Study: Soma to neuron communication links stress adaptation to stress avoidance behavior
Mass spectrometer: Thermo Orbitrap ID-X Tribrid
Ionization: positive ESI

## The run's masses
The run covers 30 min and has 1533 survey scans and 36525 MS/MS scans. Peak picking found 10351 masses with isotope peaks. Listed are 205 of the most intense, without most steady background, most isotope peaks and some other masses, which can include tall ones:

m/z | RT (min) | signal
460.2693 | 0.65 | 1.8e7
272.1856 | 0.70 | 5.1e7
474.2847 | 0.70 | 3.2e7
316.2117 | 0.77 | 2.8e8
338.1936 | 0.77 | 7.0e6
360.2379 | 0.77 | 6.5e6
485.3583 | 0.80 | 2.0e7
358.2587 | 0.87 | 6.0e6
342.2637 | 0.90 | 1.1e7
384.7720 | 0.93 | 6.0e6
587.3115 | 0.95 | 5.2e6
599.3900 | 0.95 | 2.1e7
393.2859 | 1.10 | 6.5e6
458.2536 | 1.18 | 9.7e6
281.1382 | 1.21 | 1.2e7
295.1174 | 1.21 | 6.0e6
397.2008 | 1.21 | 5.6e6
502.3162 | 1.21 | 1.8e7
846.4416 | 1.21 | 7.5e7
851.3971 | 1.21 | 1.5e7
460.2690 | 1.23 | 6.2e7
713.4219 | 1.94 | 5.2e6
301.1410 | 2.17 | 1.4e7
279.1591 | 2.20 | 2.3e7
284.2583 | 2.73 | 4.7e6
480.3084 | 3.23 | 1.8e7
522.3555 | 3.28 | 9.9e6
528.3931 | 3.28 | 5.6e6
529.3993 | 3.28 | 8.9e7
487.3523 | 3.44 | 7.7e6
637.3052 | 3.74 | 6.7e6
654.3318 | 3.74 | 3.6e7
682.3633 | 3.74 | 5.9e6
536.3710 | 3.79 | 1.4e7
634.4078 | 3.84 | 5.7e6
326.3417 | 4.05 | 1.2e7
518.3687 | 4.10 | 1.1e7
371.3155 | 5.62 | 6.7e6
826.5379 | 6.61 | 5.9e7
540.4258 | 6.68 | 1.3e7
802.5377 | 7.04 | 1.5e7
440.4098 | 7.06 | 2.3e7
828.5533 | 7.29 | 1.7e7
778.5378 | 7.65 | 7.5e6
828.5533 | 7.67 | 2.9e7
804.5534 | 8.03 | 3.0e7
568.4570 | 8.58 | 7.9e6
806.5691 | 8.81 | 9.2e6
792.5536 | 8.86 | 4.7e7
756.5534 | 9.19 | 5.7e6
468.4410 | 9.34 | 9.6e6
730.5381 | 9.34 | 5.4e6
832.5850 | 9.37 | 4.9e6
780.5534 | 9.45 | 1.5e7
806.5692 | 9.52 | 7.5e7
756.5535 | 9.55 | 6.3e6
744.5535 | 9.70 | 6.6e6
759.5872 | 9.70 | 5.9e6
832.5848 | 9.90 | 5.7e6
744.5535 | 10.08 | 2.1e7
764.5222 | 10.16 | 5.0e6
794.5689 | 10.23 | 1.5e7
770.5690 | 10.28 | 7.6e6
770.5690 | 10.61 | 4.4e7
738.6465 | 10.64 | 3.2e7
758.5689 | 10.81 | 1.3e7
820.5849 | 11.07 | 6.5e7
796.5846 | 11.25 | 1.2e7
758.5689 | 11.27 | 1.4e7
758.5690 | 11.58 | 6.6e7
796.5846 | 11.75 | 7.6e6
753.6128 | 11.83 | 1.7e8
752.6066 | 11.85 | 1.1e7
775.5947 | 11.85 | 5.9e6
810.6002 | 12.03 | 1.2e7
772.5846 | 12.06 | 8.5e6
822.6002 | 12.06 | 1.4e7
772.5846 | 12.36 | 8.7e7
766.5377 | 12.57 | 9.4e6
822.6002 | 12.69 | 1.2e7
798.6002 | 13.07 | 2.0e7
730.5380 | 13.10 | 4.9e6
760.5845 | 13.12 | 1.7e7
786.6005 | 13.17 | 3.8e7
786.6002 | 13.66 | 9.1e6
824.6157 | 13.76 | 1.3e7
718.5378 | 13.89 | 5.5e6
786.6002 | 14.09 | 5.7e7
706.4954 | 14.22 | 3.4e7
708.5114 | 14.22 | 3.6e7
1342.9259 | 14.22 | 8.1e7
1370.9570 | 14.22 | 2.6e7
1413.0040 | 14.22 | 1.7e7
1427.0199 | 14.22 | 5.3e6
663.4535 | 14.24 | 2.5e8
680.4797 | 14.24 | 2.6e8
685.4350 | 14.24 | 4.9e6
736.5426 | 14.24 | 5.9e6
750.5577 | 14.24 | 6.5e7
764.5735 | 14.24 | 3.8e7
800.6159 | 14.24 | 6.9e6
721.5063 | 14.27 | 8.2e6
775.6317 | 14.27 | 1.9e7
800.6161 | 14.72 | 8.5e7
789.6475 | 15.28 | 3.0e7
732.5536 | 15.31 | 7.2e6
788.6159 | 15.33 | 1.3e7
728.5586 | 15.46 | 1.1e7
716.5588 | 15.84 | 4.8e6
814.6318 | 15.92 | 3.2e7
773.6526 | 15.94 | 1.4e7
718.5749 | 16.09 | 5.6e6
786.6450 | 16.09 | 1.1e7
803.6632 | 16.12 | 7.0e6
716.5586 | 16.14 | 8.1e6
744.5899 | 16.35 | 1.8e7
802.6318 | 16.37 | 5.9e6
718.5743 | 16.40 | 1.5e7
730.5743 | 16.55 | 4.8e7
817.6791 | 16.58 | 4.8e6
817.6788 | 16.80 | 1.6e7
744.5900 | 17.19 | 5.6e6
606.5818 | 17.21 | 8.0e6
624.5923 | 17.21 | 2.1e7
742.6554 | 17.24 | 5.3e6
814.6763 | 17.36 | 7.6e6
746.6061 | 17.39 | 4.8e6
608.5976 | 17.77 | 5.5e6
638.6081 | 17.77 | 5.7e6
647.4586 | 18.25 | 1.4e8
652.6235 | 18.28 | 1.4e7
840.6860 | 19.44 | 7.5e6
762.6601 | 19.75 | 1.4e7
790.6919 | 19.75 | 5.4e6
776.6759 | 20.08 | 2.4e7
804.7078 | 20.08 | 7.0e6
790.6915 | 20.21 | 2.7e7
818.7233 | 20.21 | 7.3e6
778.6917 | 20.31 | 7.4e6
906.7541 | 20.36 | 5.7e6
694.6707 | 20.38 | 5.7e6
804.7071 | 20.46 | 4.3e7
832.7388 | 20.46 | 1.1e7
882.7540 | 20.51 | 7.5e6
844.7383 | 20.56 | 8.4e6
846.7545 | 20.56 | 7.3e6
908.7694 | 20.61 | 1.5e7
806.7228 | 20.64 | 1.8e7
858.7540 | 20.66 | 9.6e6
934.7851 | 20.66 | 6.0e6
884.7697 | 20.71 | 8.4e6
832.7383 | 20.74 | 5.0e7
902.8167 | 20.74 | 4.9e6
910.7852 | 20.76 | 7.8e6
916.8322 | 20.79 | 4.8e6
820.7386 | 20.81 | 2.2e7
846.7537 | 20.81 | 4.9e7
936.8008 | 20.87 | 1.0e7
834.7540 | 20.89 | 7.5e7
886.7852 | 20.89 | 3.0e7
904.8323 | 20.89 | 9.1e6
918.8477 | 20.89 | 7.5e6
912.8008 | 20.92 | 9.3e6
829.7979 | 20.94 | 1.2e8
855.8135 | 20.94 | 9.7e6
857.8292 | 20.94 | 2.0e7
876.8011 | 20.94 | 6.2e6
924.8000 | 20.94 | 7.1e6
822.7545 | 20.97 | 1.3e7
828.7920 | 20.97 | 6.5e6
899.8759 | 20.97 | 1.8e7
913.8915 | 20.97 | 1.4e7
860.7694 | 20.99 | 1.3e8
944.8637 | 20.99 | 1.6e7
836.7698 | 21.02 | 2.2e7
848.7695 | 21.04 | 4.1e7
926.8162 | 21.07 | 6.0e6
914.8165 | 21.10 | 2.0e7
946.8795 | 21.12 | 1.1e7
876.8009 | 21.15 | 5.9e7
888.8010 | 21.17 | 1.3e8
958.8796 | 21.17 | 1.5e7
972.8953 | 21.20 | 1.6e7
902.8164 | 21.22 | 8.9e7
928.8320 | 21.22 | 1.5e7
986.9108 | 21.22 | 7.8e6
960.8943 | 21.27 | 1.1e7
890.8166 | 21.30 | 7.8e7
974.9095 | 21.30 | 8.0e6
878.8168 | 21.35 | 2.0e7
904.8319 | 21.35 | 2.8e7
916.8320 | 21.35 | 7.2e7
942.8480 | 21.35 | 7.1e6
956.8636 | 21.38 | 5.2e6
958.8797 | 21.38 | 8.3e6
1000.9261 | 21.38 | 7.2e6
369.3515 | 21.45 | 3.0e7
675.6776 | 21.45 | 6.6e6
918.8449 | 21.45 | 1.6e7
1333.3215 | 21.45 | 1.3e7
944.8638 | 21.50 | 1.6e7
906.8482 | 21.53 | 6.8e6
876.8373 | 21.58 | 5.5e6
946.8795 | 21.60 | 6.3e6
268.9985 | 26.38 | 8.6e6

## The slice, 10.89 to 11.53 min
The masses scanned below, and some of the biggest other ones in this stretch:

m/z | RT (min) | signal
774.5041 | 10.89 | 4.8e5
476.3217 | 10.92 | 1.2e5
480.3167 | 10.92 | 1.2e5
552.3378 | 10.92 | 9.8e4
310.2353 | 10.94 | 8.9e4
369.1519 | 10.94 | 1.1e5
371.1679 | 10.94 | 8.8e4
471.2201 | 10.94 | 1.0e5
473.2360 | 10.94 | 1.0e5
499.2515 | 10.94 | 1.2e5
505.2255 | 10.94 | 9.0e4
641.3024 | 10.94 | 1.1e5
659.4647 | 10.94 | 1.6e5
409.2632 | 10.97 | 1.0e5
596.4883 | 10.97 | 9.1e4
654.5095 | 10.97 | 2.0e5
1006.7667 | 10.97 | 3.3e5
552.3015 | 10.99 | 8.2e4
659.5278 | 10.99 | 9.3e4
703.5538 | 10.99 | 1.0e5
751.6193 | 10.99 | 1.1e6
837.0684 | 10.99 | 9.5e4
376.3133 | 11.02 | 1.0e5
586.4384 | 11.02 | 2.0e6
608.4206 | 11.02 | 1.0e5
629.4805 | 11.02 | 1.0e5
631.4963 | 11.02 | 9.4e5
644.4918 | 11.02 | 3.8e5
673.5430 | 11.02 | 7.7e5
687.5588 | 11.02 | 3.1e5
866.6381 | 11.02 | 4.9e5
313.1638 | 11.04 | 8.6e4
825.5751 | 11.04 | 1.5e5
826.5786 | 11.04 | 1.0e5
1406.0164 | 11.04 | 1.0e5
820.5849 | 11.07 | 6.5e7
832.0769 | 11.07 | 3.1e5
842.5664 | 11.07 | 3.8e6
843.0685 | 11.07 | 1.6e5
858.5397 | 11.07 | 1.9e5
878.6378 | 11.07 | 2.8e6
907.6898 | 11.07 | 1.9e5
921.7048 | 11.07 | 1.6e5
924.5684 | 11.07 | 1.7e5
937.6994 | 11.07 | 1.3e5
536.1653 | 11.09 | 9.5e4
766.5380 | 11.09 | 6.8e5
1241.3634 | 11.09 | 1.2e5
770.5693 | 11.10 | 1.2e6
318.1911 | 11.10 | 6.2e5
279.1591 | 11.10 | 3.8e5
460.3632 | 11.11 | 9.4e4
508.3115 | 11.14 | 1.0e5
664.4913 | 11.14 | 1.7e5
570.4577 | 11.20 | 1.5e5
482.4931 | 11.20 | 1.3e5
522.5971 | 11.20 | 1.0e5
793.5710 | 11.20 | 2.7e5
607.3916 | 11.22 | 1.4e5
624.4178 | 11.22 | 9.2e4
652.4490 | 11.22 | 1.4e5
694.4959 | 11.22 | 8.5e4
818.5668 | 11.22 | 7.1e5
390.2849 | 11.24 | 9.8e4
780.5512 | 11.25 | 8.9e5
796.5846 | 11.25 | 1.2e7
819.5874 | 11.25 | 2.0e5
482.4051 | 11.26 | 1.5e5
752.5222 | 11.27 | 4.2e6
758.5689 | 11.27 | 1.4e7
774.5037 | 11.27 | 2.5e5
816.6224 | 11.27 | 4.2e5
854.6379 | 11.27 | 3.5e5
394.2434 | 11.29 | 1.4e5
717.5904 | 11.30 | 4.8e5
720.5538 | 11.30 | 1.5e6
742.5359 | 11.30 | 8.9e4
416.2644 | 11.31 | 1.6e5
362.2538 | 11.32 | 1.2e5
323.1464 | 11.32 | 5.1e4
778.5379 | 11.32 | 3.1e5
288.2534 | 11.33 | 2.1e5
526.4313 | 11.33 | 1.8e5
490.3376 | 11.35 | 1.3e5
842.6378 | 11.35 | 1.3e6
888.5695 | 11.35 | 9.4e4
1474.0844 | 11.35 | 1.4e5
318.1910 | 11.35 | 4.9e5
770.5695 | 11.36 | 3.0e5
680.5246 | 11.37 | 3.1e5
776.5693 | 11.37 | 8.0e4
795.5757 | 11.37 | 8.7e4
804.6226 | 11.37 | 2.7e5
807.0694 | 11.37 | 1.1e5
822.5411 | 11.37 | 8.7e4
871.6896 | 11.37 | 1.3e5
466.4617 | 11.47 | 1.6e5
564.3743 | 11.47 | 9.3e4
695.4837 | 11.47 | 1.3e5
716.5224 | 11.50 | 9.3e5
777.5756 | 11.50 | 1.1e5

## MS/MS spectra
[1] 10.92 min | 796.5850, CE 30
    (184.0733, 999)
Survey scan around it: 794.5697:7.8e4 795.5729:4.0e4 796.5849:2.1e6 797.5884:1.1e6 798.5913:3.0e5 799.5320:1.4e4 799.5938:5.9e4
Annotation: Ion formula probably C45H83NO8P+.
Annotated peaks: m/z 184.0733 C5H15NO4P+

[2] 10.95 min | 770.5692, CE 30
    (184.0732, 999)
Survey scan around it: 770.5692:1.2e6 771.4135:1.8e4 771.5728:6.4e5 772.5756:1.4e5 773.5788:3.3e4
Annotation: Ion C43H81NO8P+, likely [M+H]+ of C43H80NO8P; structure open. Estimated probability 0.98. Likely class: Glycerophospholipids.
Annotated peaks: m/z 184.0732 C5H15NO4P+

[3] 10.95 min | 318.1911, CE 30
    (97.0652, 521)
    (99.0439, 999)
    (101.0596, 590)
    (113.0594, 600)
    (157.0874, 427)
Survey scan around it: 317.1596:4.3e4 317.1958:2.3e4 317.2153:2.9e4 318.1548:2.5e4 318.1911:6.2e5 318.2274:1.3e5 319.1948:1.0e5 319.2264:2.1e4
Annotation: The ion is C15H28NO6+. Estimated probability 0.91.
Annotated peaks: m/z 97.0652 C6H9O+; m/z 99.0439 C5H7O2+; m/z 101.0596 C5H9O2+; m/z 113.0594 C6H9O2+; m/z 157.0874 C11H11N+•

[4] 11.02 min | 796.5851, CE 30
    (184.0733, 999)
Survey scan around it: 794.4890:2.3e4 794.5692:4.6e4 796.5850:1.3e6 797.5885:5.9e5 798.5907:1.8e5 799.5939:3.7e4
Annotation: Ion formula probably C45H83NO8P+.
Annotated peaks: m/z 184.0733 C5H15NO4P+

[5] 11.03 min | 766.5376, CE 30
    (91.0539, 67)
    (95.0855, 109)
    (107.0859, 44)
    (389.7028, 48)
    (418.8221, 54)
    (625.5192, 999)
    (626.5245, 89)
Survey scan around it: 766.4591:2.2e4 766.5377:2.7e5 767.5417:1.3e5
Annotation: phosphatidylethanolamine; PE 38:5; C43H76NO8P; [M+H]+.
Annotated peaks: m/z 91.0539 C7H7+; m/z 95.0855 C7H11+; m/z 107.0859 C8H11+; m/z 625.5192 C41H69O4+

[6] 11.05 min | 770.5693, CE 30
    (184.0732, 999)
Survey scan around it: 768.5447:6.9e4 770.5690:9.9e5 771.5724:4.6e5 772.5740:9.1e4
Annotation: Ion C43H81NO8P+, likely [M+H]+ of C43H80NO8P; structure open. Estimated probability 0.98. Likely class: Glycerophospholipids.
Annotated peaks: m/z 184.0732 C5H15NO4P+

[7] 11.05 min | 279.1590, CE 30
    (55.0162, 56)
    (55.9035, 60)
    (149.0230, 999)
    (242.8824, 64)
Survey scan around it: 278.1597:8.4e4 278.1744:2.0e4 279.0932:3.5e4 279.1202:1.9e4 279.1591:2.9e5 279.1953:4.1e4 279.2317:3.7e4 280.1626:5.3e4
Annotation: The ion is C16H23O4+. Estimated probability 0.96. Likely class: Benzene and substituted derivatives.
Chance of each structure for C16H22O4 [M+H]+: Dibutyl phthalate, CCCCOC(=O)c1ccccc1C(=O)OCCCC: 26%; Octyl hydrogen phthalate, CCCCCCCCOC(=O)c1ccccc1C(=O)O: 5%; Diisobutyl phthalate, CC(C)COC(=O)c1ccccc1C(=O)OCC(C)C: 5%; other: 64%
Annotated peaks: m/z 149.0230 C8H5O3+

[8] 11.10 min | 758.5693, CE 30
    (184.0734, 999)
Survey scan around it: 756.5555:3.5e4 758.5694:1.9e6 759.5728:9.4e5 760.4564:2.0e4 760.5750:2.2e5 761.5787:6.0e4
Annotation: Lipid PC 34:2 (C42H80NO8P, [M+H]+); chains and positions are not fixed. Estimated probability 0.99.
Annotated peaks: m/z 184.0734 C5H15NO4P+

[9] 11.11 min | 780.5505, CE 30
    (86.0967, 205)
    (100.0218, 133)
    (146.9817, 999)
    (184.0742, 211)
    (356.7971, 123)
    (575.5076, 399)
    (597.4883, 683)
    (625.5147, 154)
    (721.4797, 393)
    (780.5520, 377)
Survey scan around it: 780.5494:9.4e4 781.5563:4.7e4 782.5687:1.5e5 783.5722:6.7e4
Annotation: Ion C42H80NNaO8P+, likely [M+Na]+ of C42H80NO8P; structure open. Estimated probability 0.97. Likely class: Glycerophospholipids.
Annotated peaks: m/z 86.0967 C5H12N+; m/z 146.9817 C2H5NaO4P+; m/z 597.4883 C39H65O4+; m/z 780.5520 C42H80NNaO8P+ precursor

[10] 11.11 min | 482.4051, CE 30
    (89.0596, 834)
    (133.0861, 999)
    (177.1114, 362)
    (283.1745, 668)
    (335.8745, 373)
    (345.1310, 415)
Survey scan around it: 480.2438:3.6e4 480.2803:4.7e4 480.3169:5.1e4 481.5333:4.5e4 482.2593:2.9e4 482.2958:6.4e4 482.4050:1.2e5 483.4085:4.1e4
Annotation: Ion C25H56NO7+, likely [M+NH4]+ of C25H52O7; structure open. Estimated probability 0.91. Likely class: Organooxygen compounds.
Chance of each structure for C25H52O7 [M+NH4]+: CCCCCCCCCCCCCOCCOCCOCCOCCOCCOCCO: 28%; CCCCCCCCCCCC(C)OCCOCCOCCOCCOCCOCCO (in silico): 6%; other: 66%
Annotated peaks: m/z 283.1745 C12H27O7+

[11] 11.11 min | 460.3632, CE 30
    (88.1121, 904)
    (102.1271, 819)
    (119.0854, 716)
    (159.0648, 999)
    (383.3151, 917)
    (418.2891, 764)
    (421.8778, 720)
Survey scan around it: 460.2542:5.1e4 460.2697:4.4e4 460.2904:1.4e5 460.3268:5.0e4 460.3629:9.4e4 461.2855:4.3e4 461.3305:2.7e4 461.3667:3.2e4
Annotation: The ion is C25H50NO6+. Estimated probability 0.96.
Annotated peaks: m/z 119.0854 C9H11+; m/z 159.0648 C7H11O4+; m/z 383.3151 C23H43O4+ loss of C2H7NO2

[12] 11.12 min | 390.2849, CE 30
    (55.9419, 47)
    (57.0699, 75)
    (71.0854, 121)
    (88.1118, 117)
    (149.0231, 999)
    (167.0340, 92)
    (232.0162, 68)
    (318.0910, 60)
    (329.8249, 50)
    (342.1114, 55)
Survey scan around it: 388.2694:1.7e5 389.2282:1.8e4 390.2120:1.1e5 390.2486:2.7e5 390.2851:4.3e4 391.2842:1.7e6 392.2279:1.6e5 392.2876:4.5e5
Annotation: By mass alone: 88.1118 C5H14N+, 71.0854 C5H11+, 57.0699 C4H9+. The spectrum may be mixed.

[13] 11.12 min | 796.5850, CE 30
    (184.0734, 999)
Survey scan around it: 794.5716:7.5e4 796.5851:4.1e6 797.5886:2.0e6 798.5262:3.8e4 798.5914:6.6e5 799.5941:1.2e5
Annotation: Ion formula probably C45H83NO8P+.
Annotated peaks: m/z 184.0734 C5H15NO4P+

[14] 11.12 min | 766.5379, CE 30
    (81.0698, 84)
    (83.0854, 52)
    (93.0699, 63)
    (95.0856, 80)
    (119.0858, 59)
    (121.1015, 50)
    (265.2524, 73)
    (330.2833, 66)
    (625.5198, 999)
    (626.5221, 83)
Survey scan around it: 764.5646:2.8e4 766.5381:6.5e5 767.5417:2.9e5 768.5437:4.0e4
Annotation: phosphatidylethanolamine; PE 38:5; C43H76NO8P; [M+H]+.
Annotated peaks: m/z 81.0698 C6H9+; m/z 83.0854 C6H11+; m/z 93.0699 C7H9+; m/z 95.0856 C7H11+; m/z 119.0858 C9H11+; m/z 121.1015 C9H13+; m/z 265.2524 C18H33O+; m/z 625.5198 C41H69O4+

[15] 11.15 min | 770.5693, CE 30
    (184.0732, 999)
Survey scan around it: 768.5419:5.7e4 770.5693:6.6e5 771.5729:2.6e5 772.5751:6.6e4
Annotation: Ion C43H81NO8P+, likely [M+H]+ of C43H80NO8P; structure open. Estimated probability 0.98. Likely class: Glycerophospholipids.
Annotated peaks: m/z 184.0732 C5H15NO4P+

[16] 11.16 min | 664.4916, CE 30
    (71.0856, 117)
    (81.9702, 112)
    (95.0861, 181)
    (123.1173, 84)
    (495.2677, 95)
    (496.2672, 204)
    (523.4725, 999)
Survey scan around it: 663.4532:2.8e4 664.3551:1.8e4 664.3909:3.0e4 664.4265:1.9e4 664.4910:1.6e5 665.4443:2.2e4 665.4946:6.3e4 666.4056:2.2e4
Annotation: Fragments are those of a phosphatidylethanolamine. Mass fits PE 30:0, C35H70NO8P, as [M+H]+.
Annotated peaks: m/z 71.0856 C5H11+; m/z 95.0861 C7H11+; m/z 123.1173 C9H15+; m/z 523.4725 C33H63O4+

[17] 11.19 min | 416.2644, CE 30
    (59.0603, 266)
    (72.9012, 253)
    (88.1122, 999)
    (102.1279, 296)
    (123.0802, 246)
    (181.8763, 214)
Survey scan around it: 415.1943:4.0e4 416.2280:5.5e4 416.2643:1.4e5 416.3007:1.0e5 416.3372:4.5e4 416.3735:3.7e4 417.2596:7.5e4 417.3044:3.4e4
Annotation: By mass alone: 123.0802 C8H11O+, 102.1279 C6H16N+, 88.1122 C5H14N+, 59.0603 C2H7N2+. The spectrum may be mixed.

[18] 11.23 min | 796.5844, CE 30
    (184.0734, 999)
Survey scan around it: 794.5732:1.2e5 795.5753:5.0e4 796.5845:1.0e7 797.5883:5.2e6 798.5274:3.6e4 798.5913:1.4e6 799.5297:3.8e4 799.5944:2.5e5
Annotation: Ion formula probably C45H83NO8P+.
Annotated peaks: m/z 184.0734 C5H15NO4P+

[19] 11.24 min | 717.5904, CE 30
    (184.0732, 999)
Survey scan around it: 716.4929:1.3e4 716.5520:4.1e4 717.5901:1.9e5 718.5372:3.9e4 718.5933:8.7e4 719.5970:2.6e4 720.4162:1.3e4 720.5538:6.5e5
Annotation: [M+H]+ of SM 35:1;O2, C40H81N2O6P (rule-based lipid annotation).
Annotated peaks: m/z 184.0732 C5H15NO4P+

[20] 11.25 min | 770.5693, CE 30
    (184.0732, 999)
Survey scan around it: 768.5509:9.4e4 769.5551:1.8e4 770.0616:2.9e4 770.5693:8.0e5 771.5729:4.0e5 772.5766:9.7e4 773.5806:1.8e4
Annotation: The ion is C43H81NO8P+. Estimated probability 0.99. Likely class: Glycerophospholipids.
Annotated peaks: m/z 184.0732 C5H15NO4P+

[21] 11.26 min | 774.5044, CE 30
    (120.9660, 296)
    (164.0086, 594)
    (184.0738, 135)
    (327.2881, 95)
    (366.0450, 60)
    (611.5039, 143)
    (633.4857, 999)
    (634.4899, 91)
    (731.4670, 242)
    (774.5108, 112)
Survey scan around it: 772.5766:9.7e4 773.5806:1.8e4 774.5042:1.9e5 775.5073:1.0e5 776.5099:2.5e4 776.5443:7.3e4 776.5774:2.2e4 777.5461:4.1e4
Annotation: The ion is C42H74NNaO8P+. Estimated probability 0.95. Likely class: Glycerophospholipids.
Annotated peaks: m/z 164.0086 C2H8NNaO4P+; m/z 327.2881 C20H39O3+; m/z 611.5039 C40H67O4+; m/z 774.5108 C42H74NNaO8P+ precursor

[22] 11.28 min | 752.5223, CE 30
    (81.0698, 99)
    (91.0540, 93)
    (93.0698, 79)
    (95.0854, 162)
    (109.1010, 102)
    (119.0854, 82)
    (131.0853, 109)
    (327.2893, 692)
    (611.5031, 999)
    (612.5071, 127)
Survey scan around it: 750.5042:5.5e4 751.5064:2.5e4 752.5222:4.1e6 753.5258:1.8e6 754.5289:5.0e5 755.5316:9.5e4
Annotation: phosphatidylethanolamine; PE 37:5; C42H74NO8P; [M+H]+.
Annotated peaks: m/z 81.0698 C6H9+; m/z 91.0540 C7H7+; m/z 93.0698 C7H9+; m/z 95.0854 C7H11+; m/z 109.1010 C8H13+; m/z 119.0854 C9H11+; m/z 131.0853 C10H11+; m/z 327.2893 C20H39O3+; m/z 611.5031 C40H67O4+

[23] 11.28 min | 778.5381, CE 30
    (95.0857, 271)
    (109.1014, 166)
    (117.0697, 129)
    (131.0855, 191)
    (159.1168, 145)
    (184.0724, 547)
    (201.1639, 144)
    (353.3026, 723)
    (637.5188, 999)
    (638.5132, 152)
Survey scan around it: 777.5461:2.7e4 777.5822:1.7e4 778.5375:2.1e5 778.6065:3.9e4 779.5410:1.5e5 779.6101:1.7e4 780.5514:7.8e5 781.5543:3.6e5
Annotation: The ion is C44H77NO8P+. Estimated probability 1.00. Likely class: Glycerophospholipids.
Annotated peaks: m/z 95.0857 C7H11+; m/z 109.1014 C8H13+; m/z 117.0697 C9H9+; m/z 131.0855 C10H11+; m/z 159.1168 C12H15+; m/z 184.0724 C5H15NO4P+; m/z 201.1639 C15H21+; m/z 637.5188 C42H69O4+; m/z 638.5132 C41H68NO4+

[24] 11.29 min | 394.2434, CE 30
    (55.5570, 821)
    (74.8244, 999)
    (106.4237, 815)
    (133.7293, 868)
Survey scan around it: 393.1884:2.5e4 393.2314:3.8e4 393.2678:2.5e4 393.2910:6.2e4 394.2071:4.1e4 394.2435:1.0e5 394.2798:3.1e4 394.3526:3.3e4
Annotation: Ion formula probably C18H36NO8+. Another ion of the same compound would help confirm this. Much of the strong signal is not assigned to this ion. The spectrum may be mixed.

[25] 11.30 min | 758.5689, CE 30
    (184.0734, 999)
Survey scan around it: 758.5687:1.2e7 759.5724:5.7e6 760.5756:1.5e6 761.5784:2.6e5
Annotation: Lipid PC 34:2 (C42H80NO8P, [M+H]+); chains and positions are not fixed. Estimated probability 0.99.
Annotated peaks: m/z 184.0734 C5H15NO4P+

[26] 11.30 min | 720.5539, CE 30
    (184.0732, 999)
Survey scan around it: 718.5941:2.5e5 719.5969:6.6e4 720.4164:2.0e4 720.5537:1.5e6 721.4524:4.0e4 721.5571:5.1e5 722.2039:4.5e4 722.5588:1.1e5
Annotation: Lipid PC 31:0 (C39H78NO8P, [M+H]+); chains and positions are not fixed. Estimated probability 0.99.
Annotated peaks: m/z 184.0732 C5H15NO4P+

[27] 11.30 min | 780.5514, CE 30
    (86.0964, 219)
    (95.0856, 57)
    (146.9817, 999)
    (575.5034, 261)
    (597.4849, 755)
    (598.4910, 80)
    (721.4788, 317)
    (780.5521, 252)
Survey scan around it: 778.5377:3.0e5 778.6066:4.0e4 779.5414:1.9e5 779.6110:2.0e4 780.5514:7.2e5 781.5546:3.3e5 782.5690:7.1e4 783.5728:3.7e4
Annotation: Ion C42H80NNaO8P+, likely [M+Na]+ of C42H80NO8P; structure open. Estimated probability 0.97. Likely class: Glycerophospholipids.
Annotated peaks: m/z 86.0964 C5H12N+; m/z 95.0856 C7H11+; m/z 146.9817 C2H5NaO4P+; m/z 575.5034 C37H67O4+; m/z 721.4788 C39H71NaO8P+ loss of C3H9N; m/z 780.5521 C42H80NNaO8P+ precursor

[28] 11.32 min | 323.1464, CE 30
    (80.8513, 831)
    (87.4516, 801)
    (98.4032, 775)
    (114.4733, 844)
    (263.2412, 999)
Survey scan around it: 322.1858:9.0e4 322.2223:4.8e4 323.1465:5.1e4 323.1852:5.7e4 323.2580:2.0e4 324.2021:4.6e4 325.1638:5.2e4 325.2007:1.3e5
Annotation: The ion is C15H24NaO6+. Another ion of the same compound would help confirm this. Much of the strong signal is not assigned to this ion. The spectrum may be mixed.

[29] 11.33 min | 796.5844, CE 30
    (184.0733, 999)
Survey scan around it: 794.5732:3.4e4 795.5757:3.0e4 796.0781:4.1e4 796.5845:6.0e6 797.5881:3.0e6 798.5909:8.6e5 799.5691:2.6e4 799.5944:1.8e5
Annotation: Ion formula probably C45H83NO8P+.
Annotated peaks: m/z 184.0733 C5H15NO4P+

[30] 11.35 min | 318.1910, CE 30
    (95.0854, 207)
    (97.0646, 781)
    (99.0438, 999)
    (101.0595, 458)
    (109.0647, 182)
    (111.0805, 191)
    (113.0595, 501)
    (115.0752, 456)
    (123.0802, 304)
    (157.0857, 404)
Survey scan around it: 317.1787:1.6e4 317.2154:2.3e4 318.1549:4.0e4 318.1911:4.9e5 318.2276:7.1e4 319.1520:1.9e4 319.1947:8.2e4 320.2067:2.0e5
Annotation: The ion is C15H28NO6+. Estimated probability 0.97.
Annotated peaks: m/z 95.0854 C7H11+; m/z 97.0646 C6H9O+; m/z 99.0438 C5H7O2+; m/z 101.0595 C5H9O2+; m/z 109.0647 C7H9O+; m/z 111.0805 C7H11O+; m/z 113.0595 C6H9O2+; m/z 115.0752 C6H11O2+; m/z 123.0802 C8H11O+; m/z 157.0857 C8H13O3+

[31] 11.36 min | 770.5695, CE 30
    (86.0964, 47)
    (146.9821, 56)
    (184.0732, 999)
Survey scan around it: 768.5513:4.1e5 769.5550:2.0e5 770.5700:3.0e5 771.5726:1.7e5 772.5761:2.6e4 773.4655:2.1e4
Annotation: Ion C43H81NO8P+, likely [M+H]+ of C43H80NO8P; structure open. Estimated probability 0.96. Likely class: Glycerophospholipids.
Annotated peaks: m/z 86.0964 C5H12N+; m/z 184.0732 C5H15NO4P+

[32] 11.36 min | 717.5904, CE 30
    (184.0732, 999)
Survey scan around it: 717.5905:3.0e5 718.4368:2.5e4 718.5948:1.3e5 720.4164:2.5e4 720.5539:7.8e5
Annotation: Fragments are those of a sphingomyelin. Mass fits SM 35:1;O2, C40H81N2O6P, as [M+H]+.
Annotated peaks: m/z 184.0732 C5H15NO4P+

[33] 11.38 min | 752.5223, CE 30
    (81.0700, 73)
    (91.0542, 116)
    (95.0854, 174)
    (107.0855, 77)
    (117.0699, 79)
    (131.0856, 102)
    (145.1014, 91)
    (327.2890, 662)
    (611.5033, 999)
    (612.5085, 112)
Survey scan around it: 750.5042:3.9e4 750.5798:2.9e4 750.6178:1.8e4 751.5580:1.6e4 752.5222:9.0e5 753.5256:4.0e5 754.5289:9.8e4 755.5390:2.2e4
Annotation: Lipid: PE 37:5 (C42H74NO8P, [M+H]+).
Annotated peaks: m/z 81.0700 C6H9+; m/z 91.0542 C7H7+; m/z 95.0854 C7H11+; m/z 107.0855 C8H11+; m/z 117.0699 C9H9+; m/z 131.0856 C10H11+; m/z 145.1014 C11H13+; m/z 327.2890 C20H39O3+; m/z 611.5033 C40H67O4+

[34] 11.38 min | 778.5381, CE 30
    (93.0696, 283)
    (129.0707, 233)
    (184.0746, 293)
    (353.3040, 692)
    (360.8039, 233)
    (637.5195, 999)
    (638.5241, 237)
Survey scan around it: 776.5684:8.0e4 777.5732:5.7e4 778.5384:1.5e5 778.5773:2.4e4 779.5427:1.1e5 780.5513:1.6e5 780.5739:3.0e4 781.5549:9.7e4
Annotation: The ion is C44H77NO8P+. Estimated probability 0.99.
Annotated peaks: m/z 93.0696 C7H9+; m/z 129.0707 C10H9+; m/z 184.0746 C12H10NO+; m/z 353.3040 C22H41O3+; m/z 637.5195 C42H69O4+

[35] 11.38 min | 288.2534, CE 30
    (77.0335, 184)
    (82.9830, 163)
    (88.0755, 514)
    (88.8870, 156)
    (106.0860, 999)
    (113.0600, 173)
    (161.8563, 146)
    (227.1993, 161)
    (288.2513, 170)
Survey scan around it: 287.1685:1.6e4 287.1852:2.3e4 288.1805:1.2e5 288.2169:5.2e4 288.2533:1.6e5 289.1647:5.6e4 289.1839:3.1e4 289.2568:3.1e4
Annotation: Lauryl diethanolamide, CCCCCCCCCCCC(=O)N(CCO)CCO or a close isomer (C16H33NO3, [M+H]+). Estimated probability 0.95. Likely class: Fatty Acyls.
Chance of each structure for C16H33NO3 [M+H]+: Lauryl diethanolamide, CCCCCCCCCCCC(=O)N(CCO)CCO: 15%; other: 85%
Annotated peaks: m/z 88.0755 C4H10NO+; m/z 106.0860 C4H12NO2+; m/z 113.0600 C6H9O2+; m/z 227.1993 C14H27O2+ loss of C2H7NO; m/z 288.2513 C16H34NO3+ precursor

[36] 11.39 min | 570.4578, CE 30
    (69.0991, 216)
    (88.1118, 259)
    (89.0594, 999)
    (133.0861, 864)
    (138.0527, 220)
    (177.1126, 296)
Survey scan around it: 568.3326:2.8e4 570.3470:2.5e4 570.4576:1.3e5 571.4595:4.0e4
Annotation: The ion is C29H64NO9+. Estimated probability 0.97. Likely class: Organooxygen compounds.
Annotated peaks: m/z 89.0594 C4H9O2+; m/z 133.0861 C6H13O3+; m/z 177.1126 C8H17O4+

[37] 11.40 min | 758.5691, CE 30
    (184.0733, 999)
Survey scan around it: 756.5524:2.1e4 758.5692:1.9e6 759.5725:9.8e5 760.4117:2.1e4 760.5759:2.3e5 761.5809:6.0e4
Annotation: Lipid PC 34:2 (C42H80NO8P, [M+H]+); chains and positions are not fixed. Estimated probability 0.99.
Annotated peaks: m/z 184.0733 C5H15NO4P+

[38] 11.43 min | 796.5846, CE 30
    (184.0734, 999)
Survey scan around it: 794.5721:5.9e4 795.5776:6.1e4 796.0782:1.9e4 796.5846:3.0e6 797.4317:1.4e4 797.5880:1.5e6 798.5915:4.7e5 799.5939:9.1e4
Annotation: Ion formula probably C45H83NO8P+.
Annotated peaks: m/z 184.0734 C5H15NO4P+

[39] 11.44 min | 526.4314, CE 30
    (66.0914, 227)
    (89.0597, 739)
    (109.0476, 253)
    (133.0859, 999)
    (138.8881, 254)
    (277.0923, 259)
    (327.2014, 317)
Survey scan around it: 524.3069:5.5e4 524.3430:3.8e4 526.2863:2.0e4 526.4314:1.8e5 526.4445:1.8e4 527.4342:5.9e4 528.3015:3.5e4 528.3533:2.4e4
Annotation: Ion C27H60NO8+, likely [M+NH4]+ of C27H56O8; structure open. Estimated probability 0.94. Likely class: Organooxygen compounds.
Annotated peaks: m/z 327.2014 C14H31O8+

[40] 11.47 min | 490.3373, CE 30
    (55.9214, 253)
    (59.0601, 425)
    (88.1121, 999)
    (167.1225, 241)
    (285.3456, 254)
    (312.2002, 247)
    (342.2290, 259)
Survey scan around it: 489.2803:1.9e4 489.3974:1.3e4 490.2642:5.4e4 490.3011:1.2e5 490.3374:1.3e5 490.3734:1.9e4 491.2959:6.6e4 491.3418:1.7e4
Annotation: By mass alone: 88.1121 C5H14N+, 59.0601 C2H7N2+. The spectrum may be mixed.

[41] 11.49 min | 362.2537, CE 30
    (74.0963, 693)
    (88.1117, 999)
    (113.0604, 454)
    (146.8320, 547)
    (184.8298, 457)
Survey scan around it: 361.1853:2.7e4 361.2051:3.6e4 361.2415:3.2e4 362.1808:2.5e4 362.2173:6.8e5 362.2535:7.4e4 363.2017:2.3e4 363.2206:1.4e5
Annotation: Ion formula probably C18H36NO6+. Estimated probability 0.88. The spectrum may be mixed.
Annotated peaks: m/z 74.0963 C4H12N+; m/z 88.1117 C5H14N+; m/z 113.0604 C6H9O2+

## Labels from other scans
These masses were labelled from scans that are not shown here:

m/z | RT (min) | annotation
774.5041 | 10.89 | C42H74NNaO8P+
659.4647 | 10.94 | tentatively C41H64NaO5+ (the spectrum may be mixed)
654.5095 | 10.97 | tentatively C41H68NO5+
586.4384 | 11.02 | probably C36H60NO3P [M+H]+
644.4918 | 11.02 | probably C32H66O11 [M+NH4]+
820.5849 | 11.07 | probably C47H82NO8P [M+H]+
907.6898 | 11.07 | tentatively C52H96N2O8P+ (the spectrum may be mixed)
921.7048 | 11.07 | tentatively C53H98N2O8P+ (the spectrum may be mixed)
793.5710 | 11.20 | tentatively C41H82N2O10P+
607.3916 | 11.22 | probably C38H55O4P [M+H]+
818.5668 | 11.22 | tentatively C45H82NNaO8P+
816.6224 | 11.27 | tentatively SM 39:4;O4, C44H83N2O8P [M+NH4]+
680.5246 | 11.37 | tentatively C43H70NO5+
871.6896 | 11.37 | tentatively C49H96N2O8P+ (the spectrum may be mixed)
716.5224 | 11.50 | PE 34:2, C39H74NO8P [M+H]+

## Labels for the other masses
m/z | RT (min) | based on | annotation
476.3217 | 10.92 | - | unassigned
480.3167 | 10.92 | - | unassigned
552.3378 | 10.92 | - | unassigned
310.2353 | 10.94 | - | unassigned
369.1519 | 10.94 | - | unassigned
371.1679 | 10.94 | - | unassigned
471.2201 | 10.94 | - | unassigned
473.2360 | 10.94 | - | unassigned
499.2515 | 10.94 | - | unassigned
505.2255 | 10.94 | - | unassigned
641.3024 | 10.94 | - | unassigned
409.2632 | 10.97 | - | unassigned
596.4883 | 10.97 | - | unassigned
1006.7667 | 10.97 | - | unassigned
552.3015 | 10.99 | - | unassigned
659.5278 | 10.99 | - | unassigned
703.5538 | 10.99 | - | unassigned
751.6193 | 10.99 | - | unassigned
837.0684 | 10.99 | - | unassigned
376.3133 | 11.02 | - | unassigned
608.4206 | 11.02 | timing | probably [M+Na]+ of the molecule that gives 586.4384 (C36H60NO3P)
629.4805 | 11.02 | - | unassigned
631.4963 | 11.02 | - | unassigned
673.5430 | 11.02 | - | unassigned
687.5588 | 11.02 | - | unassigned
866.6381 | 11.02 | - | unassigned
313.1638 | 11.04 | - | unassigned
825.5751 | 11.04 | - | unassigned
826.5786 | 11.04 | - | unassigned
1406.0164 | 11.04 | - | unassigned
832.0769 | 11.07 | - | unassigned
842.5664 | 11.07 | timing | probably [M+Na]+ of the molecule that gives 820.5849 (C47H82NO8P)
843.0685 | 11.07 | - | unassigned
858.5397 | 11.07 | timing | probably [M+K]+ of the molecule that gives 820.5849 (C47H82NO8P)
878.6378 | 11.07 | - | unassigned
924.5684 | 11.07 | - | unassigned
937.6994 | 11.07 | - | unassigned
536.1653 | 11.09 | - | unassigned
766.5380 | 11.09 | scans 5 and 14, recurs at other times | PE 38:5, C43H76NO8P [M+H]+ (perhaps background, or a peak's tail)
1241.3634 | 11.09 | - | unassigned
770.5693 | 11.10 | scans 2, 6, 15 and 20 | probably C43H80NO8P [M+H]+
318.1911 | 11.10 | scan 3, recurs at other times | C15H28NO6+ (perhaps background, or a peak's tail)
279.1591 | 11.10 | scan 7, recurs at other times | C16H23O4+ (perhaps background, or a peak's tail)
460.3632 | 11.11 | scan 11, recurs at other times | C25H50NO6+ (perhaps background, or a peak's tail)
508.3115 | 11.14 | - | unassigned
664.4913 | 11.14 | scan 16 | PE 30:0, C35H70NO8P [M+H]+
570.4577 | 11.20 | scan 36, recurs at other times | C29H64NO9+ (perhaps background, or a peak's tail)
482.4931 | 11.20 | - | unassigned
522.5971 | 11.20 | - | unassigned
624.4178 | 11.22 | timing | probably [M+NH4]+ of the molecule that gives 607.3916 (C38H55O4P)
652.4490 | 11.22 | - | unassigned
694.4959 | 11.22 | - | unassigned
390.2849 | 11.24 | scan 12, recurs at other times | unassigned (perhaps background, or a peak's tail)
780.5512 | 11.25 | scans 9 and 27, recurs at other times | probably C42H80NO8P [M+Na]+ (perhaps background, or a peak's tail)
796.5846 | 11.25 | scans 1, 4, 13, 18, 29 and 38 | tentatively C45H83NO8P+
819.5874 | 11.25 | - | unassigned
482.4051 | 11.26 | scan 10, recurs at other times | probably C25H52O7 [M+NH4]+ (perhaps background, or a peak's tail)
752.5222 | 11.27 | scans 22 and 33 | PE 37:5, C42H74NO8P [M+H]+
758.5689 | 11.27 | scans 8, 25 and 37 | PC 34:2, C42H80NO8P [M+H]+
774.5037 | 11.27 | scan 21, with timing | probably [M+Na]+ of the molecule that gives 752.5222 (PE 37:5)
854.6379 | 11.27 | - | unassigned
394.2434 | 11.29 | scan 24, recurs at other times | tentatively C18H36NO8+ (the spectrum may be mixed) (perhaps background, or a peak's tail)
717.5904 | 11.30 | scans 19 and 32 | SM 35:1;O2, C40H81N2O6P [M+H]+
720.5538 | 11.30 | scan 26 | PC 31:0, C39H78NO8P [M+H]+
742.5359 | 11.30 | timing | probably [M+Na]+ of the molecule that gives 720.5538 (PC 31:0)
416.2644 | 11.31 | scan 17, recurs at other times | unassigned (perhaps background, or a peak's tail)
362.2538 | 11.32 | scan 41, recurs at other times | tentatively C18H36NO6+ (the spectrum may be mixed) (perhaps background, or a peak's tail)
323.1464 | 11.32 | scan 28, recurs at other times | probably C15H24NaO6+ (the spectrum may be mixed) (perhaps background, or a peak's tail)
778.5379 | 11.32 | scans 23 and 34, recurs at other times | C44H77NO8P+ (perhaps background, or a peak's tail)
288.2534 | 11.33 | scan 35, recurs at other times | Lauryl diethanolamide or an isomer, C16H33NO3 [M+H]+, usually a lab contaminant (perhaps background, or a peak's tail)
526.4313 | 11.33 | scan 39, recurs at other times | probably C27H56O8 [M+NH4]+ (perhaps background, or a peak's tail)
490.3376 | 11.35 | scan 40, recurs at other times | unassigned (perhaps background, or a peak's tail)
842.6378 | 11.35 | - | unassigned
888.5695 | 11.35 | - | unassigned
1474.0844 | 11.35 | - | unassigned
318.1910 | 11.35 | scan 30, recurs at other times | C15H28NO6+ (perhaps background, or a peak's tail)
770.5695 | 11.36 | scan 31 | probably C43H80NO8P [M+H]+
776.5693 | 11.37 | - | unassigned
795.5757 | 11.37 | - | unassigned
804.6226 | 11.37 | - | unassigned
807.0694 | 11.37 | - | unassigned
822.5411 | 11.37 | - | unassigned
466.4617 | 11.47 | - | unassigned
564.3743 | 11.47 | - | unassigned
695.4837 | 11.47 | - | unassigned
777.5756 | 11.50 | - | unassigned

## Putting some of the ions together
- At 11.02 min, 2 masses probably come from one molecule, C36H60NO3P: 586.4384 [M+H]+ and 608.4206 [M+Na]+.
- At 11.07 min, 3 masses probably come from one molecule, C47H82NO8P: 820.5849 [M+H]+, 842.5664 [M+Na]+ and 858.5397 [M+K]+.
- At 11.22 min, 2 masses probably come from one molecule, C38H55O4P: 607.3916 [M+H]+ and 624.4178 [M+NH4]+.
- At 11.27 min, 2 masses probably come from one molecule, PE 37:5 (C42H74NO8P): 752.5222 [M+H]+ and 774.5037 [M+Na]+.
- At 11.30 min, 2 masses probably come from one molecule, PC 31:0 (C39H78NO8P): 720.5538 [M+H]+ and 742.5359 [M+Na]+.